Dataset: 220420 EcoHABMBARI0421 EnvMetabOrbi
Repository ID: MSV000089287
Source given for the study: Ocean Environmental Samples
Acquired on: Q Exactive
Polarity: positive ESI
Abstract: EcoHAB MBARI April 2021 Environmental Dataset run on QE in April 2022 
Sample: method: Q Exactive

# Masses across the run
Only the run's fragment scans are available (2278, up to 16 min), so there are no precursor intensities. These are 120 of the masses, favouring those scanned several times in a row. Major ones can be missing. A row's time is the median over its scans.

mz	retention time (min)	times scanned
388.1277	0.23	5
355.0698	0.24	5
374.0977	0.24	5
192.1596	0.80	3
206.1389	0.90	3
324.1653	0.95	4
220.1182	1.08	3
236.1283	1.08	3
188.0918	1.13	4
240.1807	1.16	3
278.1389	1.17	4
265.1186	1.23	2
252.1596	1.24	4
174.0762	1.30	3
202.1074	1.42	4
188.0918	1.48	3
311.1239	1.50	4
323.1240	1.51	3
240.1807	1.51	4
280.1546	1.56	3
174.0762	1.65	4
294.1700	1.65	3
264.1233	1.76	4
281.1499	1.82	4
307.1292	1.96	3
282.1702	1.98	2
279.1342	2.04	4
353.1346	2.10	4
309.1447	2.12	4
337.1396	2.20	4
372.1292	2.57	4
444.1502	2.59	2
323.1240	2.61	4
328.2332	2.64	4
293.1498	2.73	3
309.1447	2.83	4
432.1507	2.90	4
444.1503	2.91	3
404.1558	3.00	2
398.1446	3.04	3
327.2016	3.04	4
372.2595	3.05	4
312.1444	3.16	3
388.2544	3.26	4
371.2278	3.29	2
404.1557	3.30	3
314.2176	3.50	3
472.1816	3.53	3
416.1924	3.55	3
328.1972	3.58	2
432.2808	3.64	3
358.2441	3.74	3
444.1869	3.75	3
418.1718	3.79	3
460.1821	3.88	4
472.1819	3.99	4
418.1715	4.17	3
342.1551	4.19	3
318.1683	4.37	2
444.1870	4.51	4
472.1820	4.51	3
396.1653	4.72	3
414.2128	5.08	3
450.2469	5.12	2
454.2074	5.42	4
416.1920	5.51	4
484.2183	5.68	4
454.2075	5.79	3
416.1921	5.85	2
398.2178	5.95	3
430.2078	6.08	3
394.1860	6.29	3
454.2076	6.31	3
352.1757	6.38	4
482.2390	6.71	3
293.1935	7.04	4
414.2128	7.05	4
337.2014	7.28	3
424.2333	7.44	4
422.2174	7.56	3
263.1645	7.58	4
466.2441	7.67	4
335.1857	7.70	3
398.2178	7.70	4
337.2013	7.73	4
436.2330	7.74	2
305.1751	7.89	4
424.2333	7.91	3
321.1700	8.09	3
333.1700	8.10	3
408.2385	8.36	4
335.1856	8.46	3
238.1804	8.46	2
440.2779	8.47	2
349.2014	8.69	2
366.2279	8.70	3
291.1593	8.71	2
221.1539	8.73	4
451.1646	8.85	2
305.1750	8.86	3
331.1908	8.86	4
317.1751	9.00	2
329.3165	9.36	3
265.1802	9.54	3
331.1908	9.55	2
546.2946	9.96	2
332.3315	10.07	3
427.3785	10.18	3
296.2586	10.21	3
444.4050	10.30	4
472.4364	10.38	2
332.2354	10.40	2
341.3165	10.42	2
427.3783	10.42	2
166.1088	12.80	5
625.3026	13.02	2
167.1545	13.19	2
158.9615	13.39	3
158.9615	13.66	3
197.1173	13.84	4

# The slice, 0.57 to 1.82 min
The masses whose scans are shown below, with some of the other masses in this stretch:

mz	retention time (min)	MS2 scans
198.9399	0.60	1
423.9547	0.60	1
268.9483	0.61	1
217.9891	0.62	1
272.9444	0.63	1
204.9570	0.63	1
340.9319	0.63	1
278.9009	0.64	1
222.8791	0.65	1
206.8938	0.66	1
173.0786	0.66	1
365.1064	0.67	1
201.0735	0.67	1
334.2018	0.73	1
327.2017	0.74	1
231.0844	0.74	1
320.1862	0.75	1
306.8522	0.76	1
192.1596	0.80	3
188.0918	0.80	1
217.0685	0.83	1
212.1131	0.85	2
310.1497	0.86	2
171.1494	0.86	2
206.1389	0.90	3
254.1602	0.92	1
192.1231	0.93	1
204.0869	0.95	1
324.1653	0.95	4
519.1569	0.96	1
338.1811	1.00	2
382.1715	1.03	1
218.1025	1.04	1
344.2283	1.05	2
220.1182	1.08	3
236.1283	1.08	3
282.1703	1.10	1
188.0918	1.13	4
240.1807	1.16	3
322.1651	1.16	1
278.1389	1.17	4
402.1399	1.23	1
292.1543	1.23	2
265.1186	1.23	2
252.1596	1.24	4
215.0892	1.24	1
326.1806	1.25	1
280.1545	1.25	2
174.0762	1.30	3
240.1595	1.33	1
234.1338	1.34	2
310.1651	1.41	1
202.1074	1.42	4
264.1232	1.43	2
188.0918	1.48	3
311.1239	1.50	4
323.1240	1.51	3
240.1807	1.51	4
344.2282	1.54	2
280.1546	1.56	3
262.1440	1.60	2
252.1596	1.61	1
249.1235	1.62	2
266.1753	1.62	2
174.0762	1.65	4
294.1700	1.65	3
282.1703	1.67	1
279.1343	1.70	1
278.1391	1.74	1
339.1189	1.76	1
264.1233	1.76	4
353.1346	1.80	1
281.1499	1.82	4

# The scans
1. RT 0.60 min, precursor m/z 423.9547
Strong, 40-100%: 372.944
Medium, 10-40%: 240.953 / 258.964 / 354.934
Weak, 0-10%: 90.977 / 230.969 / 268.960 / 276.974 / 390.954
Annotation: Likely inorganic or metal-containing ion. (p = 0.80)

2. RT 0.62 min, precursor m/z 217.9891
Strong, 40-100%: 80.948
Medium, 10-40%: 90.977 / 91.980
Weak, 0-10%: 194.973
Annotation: Likely inorganic or metal-containing ion. (p = 0.80)

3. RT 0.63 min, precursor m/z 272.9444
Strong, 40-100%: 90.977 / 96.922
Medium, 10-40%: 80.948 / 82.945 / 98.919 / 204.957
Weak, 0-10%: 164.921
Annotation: Likely inorganic or metal-containing ion. (p = 0.80)

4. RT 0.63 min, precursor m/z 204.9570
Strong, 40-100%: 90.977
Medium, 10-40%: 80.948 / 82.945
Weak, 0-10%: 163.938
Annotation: Likely inorganic or metal-containing ion. (p = 0.80)

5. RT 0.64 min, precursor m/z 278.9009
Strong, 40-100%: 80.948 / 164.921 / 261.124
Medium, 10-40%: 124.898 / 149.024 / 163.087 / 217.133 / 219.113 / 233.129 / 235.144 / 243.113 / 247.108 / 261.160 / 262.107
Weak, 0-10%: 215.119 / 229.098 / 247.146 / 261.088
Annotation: Likely inorganic or metal-containing ion. This scan alone may not settle the call. (p = 0.78)

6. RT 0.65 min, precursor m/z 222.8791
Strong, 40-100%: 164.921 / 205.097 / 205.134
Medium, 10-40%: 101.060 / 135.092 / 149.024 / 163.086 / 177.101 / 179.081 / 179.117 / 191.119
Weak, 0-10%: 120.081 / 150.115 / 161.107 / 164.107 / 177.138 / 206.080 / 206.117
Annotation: Not annotated.

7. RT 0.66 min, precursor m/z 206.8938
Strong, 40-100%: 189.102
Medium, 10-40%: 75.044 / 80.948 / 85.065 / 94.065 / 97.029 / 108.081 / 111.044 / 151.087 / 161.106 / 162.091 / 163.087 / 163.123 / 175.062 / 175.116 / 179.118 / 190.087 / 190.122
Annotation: Likely salt cluster ion: CHO2Cl2Na4+. This scan alone may not settle the call. (p = 0.93)

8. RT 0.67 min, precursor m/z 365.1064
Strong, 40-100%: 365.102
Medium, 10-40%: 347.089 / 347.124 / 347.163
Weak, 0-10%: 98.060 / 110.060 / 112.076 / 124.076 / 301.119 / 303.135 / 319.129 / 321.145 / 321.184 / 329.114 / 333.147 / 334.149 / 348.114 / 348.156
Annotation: Likely metal adduct ion. (p = 0.51)

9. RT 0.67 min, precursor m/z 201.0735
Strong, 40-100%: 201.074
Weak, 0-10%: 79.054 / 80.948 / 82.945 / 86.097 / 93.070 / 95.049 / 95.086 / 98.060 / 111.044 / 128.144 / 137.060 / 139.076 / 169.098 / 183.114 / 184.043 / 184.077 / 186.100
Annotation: Low-mass fragments fit 98.060 C5H8NO+.

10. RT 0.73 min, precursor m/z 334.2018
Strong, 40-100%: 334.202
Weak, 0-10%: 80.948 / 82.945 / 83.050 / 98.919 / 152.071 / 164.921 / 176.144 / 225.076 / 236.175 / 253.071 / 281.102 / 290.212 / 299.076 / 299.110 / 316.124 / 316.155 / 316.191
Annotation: Best ion formula, uncertain: C19H28NO4+.

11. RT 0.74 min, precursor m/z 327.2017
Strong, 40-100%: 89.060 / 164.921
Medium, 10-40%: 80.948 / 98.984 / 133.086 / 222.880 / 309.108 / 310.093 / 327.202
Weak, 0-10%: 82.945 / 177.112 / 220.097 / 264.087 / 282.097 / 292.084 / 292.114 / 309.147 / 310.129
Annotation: Ion formula C14H31O8+; adduct and structure open. Much of the strong signal is not assigned to this ion.

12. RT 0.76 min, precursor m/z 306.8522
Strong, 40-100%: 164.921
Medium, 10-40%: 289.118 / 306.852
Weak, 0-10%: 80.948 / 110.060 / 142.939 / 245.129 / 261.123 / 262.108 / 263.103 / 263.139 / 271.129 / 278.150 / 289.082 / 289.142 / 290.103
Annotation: Likely inorganic or metal-containing ion. This scan alone may not settle the call. (p = 0.78)

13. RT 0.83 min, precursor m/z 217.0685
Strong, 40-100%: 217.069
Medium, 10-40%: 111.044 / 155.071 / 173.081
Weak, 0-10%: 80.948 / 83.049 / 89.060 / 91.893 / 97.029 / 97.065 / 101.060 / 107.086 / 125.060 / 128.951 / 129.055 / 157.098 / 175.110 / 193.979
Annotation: Ion formula C7H14NaO6+; adduct and structure open. This scan alone may not settle the call.

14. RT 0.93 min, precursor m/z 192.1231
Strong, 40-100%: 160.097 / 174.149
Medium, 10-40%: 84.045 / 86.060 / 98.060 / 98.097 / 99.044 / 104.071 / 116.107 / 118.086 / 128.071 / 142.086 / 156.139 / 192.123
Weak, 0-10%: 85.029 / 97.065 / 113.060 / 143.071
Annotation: Ion C8H18NO4+, likely [M+H]+ of C8H17NO4; structure open. (p = 0.86).
Peak assignments:
- 84.045: C4H6NO+
- 85.029: C4H5O2+
- 86.060: C4H8NO+ (loss of C4H10O3)
- 97.065: C6H9O+
- 98.060: C5H8NO+
- 98.097: C6H12N+ (loss of C2H6O4)
- 99.044: C5H7O2+
- 104.071: C4H10NO2+ (loss of C4H8O2)
- 113.060: C6H9O2+
- 116.107: C6H14NO+ (loss of C2H4O3)
- 118.086: C5H12NO2+ (loss of C3H6O2)
- 128.071: C6H10NO2+
- 142.086: C7H12NO2+
- 143.071: C7H11O3+
- 160.097: C7H14NO3+ (loss of CH4O)
- 192.123: C8H18NO4+ precursor

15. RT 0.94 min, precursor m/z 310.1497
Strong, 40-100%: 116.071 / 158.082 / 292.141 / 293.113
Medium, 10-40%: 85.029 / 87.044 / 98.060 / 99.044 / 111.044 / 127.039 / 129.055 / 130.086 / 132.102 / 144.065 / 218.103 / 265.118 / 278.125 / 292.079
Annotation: Ion C12H24NO8+, likely [M+H]+ of C12H23NO8; structure open. (p = 0.81).
Peak assignments:
- 85.029: C4H5O2+
- 87.044: C4H7O2+
- 98.060: C5H8NO+
- 99.044: C5H7O2+
- 111.044: C6H7O2+
- 116.071: C5H10NO2+ (loss of C7H14O6)
- 127.039: C6H7O3+
- 129.055: C6H9O3+ (loss of C6H15NO5)
- 130.086: C6H12NO2+ (loss of C6H12O6)
- 132.102: C6H14NO2+ (loss of C6H10O6)
- 144.065: C6H10NO3+ (loss of C6H14O5)
- 158.082: C7H12NO3+ (loss of C5H12O5)
- 218.103: C9H16NO5+ (loss of C3H8O3)

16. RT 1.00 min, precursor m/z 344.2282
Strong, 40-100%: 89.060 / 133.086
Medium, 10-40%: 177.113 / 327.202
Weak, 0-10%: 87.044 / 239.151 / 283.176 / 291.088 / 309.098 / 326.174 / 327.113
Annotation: [M+NH4]+ of C14H30O8; probably heptaethylene glycol, OCCOCCOCCOCCOCCOCCOCCO or a near isomer. (p = 0.89).
Possible structures for C14H30O8 [M+NH4]+ (probability):
- heptaethylene glycol, OCCOCCOCCOCCOCCOCCOCCO (14%)
- not listed (86%)
Peak assignments:
- 89.060: C4H9O2+
- 133.086: C6H13O3+
- 177.113: C8H17O4+
- 283.176: C12H27O7+ (loss of C2H7NO)
- 327.202: C14H31O8+ (loss of NH3)

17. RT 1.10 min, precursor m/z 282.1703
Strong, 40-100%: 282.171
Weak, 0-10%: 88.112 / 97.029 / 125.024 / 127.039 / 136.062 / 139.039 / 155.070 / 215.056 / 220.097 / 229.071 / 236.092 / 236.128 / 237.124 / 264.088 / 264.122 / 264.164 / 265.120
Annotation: Best ion formula, uncertain: C15H24NO4+. (p = 0.52).
Peak assignments:
- 88.112: C5H14N+ (loss of C10H10O4)
- 97.029: C5H5O2+ (loss of C10H19NO2)
- 125.024: C6H5O3+ (loss of C9H19NO)
- 127.039: C6H7O3+ (loss of C9H17NO)
- 139.039: C7H7O3+ (loss of C8H17NO)
- 155.070: C8H11O3+ (loss of C7H13NO)
- 220.097: C12H14NO3+
- 236.128: C13H18NO3+ (loss of C2H6O)
- 282.171: C15H24NO4+ precursor

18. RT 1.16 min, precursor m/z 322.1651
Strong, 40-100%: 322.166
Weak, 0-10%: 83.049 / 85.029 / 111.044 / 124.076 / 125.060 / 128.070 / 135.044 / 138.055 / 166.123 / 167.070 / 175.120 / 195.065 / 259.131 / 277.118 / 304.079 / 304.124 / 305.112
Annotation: Best ion formula, uncertain: C17H24NO5+. (p = 0.54).
Peak assignments:
- 83.049: C5H7O+
- 85.029: C4H5O2+
- 111.044: C6H7O2+
- 124.076: C7H10NO+ (loss of C10H14O4)
- 125.060: C7H9O2+ (loss of C10H15NO3)
- 128.070: C6H10NO2+ (loss of C11H14O3)
- 135.044: C8H7O2+ (loss of C9H17NO3)
- 138.055: C7H8NO2+ (loss of C10H16O3)
- 166.123: C10H16NO+ (loss of C7H8O4)
- 167.070: C9H11O3+ (loss of C8H13NO2)
- 195.065: C10H11O4+ (loss of C7H13NO)
- 322.166: C17H24NO5+ precursor

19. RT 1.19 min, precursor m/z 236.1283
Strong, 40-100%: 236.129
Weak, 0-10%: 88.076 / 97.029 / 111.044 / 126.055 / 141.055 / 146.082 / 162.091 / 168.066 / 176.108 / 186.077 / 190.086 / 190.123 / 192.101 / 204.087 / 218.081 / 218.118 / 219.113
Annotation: Ion C13H18NO3+, likely [M+H]+ of C13H17NO3; structure open. (p = 0.71).
Peak assignments:
- 88.076: C4H10NO+ (loss of C9H8O2)
- 97.029: C5H5O2+ (loss of C8H13NO)
- 111.044: C6H7O2+ (loss of C7H11NO)
- 126.055: C6H8NO2+ (loss of C7H10O)
- 141.055: C7H9O3+ (loss of C6H9N)
- 146.082: C6H12NO3+ (loss of C7H6)
- 162.091: C10H12NO+ (loss of C3H6O2)
- 168.066: C8H10NO3+ (loss of C5H8)
- 176.108: C11H14NO+ (loss of C2H4O2)
- 190.086: C11H12NO2+ (loss of C2H6O)
- 190.123: C12H16NO+ (loss of CH2O2)
- 192.101: C11H14NO2+ (loss of C2H4O)
- 218.118: C13H16NO2+ (loss of H2O)
- 236.129: C13H18NO3+ precursor

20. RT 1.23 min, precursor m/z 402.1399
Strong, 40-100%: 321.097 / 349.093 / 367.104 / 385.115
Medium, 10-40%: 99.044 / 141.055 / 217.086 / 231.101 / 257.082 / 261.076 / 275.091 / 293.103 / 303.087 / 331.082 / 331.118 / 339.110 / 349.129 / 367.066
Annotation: Ion C17H24NO10+, likely [M+NH4]+ of C17H20O10; structure open. (p = 0.97).
Peak assignments:
- 99.044: C5H7O2+
- 141.055: C7H9O3+
- 217.086: C13H13O3+ (loss of C4H11NO7)
- 231.101: C14H15O3+ (loss of C3H9NO7)
- 257.082: C15H13O4+
- 261.076: C14H13O5+
- 275.091: C15H15O5+
- 293.103: C15H17O6+ (loss of C2H7NO4)
- 303.087: C16H15O6+
- 321.097: C16H17O7+
- 331.082: C17H15O7+
- 349.093: C17H17O8+ (loss of 2 H2O + NH3)

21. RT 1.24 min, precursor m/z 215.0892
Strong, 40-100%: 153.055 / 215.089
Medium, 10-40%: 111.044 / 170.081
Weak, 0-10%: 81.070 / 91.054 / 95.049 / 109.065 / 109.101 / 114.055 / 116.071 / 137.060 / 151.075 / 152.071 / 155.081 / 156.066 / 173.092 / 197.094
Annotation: Best ion formula, uncertain: C8H16NaO5+.

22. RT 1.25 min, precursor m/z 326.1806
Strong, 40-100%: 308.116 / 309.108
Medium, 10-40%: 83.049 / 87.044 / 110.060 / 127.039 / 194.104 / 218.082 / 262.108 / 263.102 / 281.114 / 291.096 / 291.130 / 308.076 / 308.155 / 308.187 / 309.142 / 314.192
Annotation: Low-mass fragments fit 110.060 C6H8NO+, 87.044 C4H7O2+, 83.049 C5H7O+.

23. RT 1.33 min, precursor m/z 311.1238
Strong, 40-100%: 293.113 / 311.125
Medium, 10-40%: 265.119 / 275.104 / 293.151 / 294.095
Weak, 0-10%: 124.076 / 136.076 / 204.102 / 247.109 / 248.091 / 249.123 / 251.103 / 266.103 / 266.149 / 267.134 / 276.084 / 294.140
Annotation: Ion C14H19N2O6+, likely [M+H]+ of C14H18N2O6; structure open. (p = 0.86).
Peak assignments:
- 124.076: C7H10NO+ (loss of C7H9NO5)
- 136.076: C8H10NO+ (loss of C6H9NO5)
- 204.102: C12H14NO2+ (loss of C2H5NO4)
- 248.091: C13H14NO4+ (loss of CH5NO2)
- 249.123: C13H17N2O3+ (loss of CH2O3)
- 251.103: C12H15N2O4+ (loss of C2H4O2)
- 265.119: C13H17N2O4+ (loss of CH2O2)
- 266.103: C13H16NO5+ (loss of CH3NO)
- 267.134: C13H19N2O4+ (loss of CO2)
- 275.104: C14H15N2O4+ (loss of 2 H2O)
- 293.113: C14H17N2O5+ (loss of H2O)
- 311.125: C14H19N2O6+ precursor

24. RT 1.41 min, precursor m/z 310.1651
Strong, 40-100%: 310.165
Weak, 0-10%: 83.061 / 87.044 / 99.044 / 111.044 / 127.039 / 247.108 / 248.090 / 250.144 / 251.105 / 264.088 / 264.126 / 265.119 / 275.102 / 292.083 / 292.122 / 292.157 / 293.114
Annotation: Ion formula C16H24NO5+; adduct and structure open. Another ion of the same compound would help confirm this.

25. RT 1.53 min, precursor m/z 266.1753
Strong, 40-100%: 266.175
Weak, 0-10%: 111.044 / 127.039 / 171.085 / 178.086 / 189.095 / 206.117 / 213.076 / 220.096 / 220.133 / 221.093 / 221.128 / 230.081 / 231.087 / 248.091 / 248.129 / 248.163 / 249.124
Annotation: Best ion formula, uncertain: C15H24NO3+.

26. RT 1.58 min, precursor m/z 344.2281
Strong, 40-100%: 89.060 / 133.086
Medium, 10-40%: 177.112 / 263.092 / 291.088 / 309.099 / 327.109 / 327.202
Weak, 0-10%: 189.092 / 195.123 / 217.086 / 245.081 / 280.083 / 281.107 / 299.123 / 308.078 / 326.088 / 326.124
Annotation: [M+NH4]+ of C14H30O8; probably heptaethylene glycol, OCCOCCOCCOCCOCCOCCOCCO or a near isomer. (p = 0.88).
Possible structures for C14H30O8 [M+NH4]+ (probability):
- heptaethylene glycol, OCCOCCOCCOCCOCCOCCOCCO (14%)
- not listed (86%)
Peak assignments:
- 89.060: C4H9O2+
- 133.086: C6H13O3+
- 177.112: C8H17O4+
- 189.092: C12H13O2+
- 195.123: C8H19O5+ (loss of C6H15NO3)
- 327.202: C14H31O8+ (loss of NH3)

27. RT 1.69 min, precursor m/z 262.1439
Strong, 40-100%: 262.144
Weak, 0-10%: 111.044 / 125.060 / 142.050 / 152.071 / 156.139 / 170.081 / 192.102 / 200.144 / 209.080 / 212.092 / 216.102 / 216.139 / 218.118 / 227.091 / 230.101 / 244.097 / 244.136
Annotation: Best ion formula, uncertain: C15H20NO3+. (p = 0.58).
Peak assignments:
- 111.044: C6H7O2+ (loss of C9H13NO)
- 125.060: C7H9O2+ (loss of C8H11NO)
- 142.050: C6H8NO3+ (loss of C9H12)
- 152.071: C8H10NO2+ (loss of C7H10O)
- 170.081: C8H12NO3+ (loss of C7H8)
- 192.102: C11H14NO2+ (loss of C4H6O)
- 200.144: C14H18N+ (loss of CH2O3)
- 216.102: C13H14NO2+ (loss of C2H6O)
- 216.139: C14H18NO+ (loss of CH2O2)
- 218.118: C13H16NO2+ (loss of C2H4O)
- 262.144: C15H20NO3+ precursor

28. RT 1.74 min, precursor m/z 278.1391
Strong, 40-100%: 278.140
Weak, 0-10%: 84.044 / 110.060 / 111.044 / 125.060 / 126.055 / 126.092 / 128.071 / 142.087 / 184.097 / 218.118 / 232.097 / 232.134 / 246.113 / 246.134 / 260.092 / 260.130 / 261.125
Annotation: Ion formula C15H20NO4+; adduct and structure open. (p = 1.00).
Peak assignments:
- 84.044: C4H6NO+ (loss of C11H14O3)
- 110.060: C6H8NO+ (loss of C9H12O3)
- 111.044: C6H7O2+ (loss of C9H13NO2)
- 125.060: C7H9O2+ (loss of C8H11NO2)
- 126.055: C6H8NO2+ (loss of C9H12O2)
- 126.092: C7H12NO+ (loss of C8H8O3)
- 128.071: C6H10NO2+ (loss of C9H10O2)
- 142.087: C7H12NO2+ (loss of C8H8O2)
- 184.097: C9H14NO3+ (loss of C6H6O)
- 218.118: C13H16NO2+ (loss of C2H4O2)
- 232.097: C13H14NO3+ (loss of C2H6O)
- 232.134: C14H18NO2+ (loss of CH2O2)
- 246.113: C14H16NO3+ (loss of CH4O)
- 278.140: C15H20NO4+ precursor

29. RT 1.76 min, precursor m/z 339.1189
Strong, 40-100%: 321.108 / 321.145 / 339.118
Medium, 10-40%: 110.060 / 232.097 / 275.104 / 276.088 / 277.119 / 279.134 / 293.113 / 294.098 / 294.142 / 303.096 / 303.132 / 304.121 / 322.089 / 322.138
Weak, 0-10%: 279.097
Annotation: Ion C15H19N2O7+, likely [M+H]+ of C15H18N2O7; structure open. (p = 0.85).
Peak assignments:
- 110.060: C6H8NO+
- 232.097: C13H14NO3+ (loss of C2H5NO4)
- 275.104: C14H15N2O4+ (loss of CH2O2 + H2O)
- 276.088: C14H14NO5+ (loss of CH5NO2)
- 277.119: C14H17N2O4+ (loss of CH2O3)
- 279.097: C13H15N2O5+ (loss of C2H4O2)
- 293.113: C14H17N2O5+ (loss of CH2O2)
- 294.098: C14H16NO6+ (loss of CH3NO)
- 321.108: C15H17N2O6+ (loss of H2O)
- 339.118: C15H19N2O7+ precursor

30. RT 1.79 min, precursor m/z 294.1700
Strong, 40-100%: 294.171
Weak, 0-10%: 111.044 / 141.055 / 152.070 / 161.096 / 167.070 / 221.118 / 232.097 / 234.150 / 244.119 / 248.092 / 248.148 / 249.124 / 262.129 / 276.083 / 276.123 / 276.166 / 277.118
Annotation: Best ion formula, uncertain: C16H24NO4+. This scan alone may not settle the call. (p = 0.78).
Peak assignments:
- 111.044: C6H7O2+ (loss of C10H17NO2)
- 141.055: C7H9O3+ (loss of C9H15NO)
- 152.070: C8H10NO2+ (loss of C8H14O2)
- 161.096: C11H13O+ (loss of C5H11NO3)
- 167.070: C9H11O3+ (loss of C7H13NO)
- 221.118: C13H17O3+ (loss of C3H7NO)
- 232.097: C13H14NO3+
- 234.150: C14H20NO2+ (loss of C2H4O2)
- 294.171: C16H24NO4+ precursor

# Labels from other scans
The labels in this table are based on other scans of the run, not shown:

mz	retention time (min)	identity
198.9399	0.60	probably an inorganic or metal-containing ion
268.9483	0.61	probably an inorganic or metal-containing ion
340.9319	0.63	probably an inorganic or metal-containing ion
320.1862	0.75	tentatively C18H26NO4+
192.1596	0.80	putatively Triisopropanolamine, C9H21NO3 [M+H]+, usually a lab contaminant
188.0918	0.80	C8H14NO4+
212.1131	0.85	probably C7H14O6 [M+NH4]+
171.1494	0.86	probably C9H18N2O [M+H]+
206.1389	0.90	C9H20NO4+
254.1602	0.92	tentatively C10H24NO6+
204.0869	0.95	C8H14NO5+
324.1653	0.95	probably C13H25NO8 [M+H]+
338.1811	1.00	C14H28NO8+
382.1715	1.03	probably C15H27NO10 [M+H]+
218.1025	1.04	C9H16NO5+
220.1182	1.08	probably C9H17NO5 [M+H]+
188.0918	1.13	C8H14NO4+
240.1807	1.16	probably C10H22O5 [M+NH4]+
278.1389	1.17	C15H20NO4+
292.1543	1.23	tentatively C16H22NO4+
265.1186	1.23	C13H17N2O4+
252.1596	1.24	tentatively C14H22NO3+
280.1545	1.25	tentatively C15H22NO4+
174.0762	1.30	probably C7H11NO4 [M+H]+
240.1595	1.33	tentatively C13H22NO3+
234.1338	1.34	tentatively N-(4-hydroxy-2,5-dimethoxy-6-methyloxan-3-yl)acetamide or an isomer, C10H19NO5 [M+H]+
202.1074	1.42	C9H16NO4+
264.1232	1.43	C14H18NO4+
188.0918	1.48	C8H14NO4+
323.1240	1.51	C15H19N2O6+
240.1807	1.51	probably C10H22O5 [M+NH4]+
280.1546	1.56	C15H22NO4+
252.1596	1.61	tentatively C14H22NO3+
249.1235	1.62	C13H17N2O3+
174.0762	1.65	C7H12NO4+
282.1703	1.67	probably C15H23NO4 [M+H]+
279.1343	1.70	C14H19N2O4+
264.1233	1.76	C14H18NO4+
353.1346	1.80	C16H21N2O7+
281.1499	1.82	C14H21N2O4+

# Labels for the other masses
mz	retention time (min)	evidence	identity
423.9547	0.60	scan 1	probably an inorganic or metal-containing ion
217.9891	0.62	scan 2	probably an inorganic or metal-containing ion
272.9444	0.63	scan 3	probably an inorganic or metal-containing ion
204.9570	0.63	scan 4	probably an inorganic or metal-containing ion
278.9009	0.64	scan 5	probably an inorganic or metal-containing ion
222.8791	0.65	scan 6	no label
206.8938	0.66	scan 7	probably a salt cluster ion
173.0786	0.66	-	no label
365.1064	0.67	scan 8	probably a metal adduct ion
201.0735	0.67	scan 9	no label
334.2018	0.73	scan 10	tentatively C19H28NO4+
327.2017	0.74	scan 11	probably C14H31O8+ (the spectrum may be mixed)
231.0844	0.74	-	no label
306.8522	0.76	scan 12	probably an inorganic or metal-containing ion
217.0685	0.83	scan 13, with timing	probably [M+Na]+ of the molecule that gives 212.1131 (C7H14O6)
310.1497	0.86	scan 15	probably C12H23NO8 [M+H]+
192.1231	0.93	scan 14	probably C8H17NO4 [M+H]+
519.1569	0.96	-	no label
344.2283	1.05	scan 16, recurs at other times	likely heptaethylene glycol or an isomer, C14H30O8 [M+NH4]+, usually a lab contaminant (perhaps background, or a peak's tail)
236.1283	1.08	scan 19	probably C13H17NO3 [M+H]+
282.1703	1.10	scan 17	tentatively C15H24NO4+
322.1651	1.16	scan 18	tentatively C17H24NO5+
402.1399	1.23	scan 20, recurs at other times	probably C17H20O10 [M+NH4]+ (perhaps background, or a peak's tail)
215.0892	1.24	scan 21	tentatively C8H16NaO5+
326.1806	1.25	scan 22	no label
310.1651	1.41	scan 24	probably C16H24NO5+
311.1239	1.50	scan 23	probably C14H18N2O6 [M+H]+
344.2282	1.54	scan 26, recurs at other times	likely heptaethylene glycol or an isomer, C14H30O8 [M+NH4]+, usually a lab contaminant (perhaps background, or a peak's tail)
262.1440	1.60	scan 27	tentatively C15H20NO3+
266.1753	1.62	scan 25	tentatively C15H24NO3+
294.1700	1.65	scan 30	tentatively C16H24NO4+
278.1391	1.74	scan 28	C15H20NO4+
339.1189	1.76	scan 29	probably C15H18N2O7 [M+H]+

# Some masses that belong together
- At 0.85 min, 2 masses probably come from one molecule, C7H14O6: 212.1131 [M+NH4]+ and 217.0685 [M+Na]+.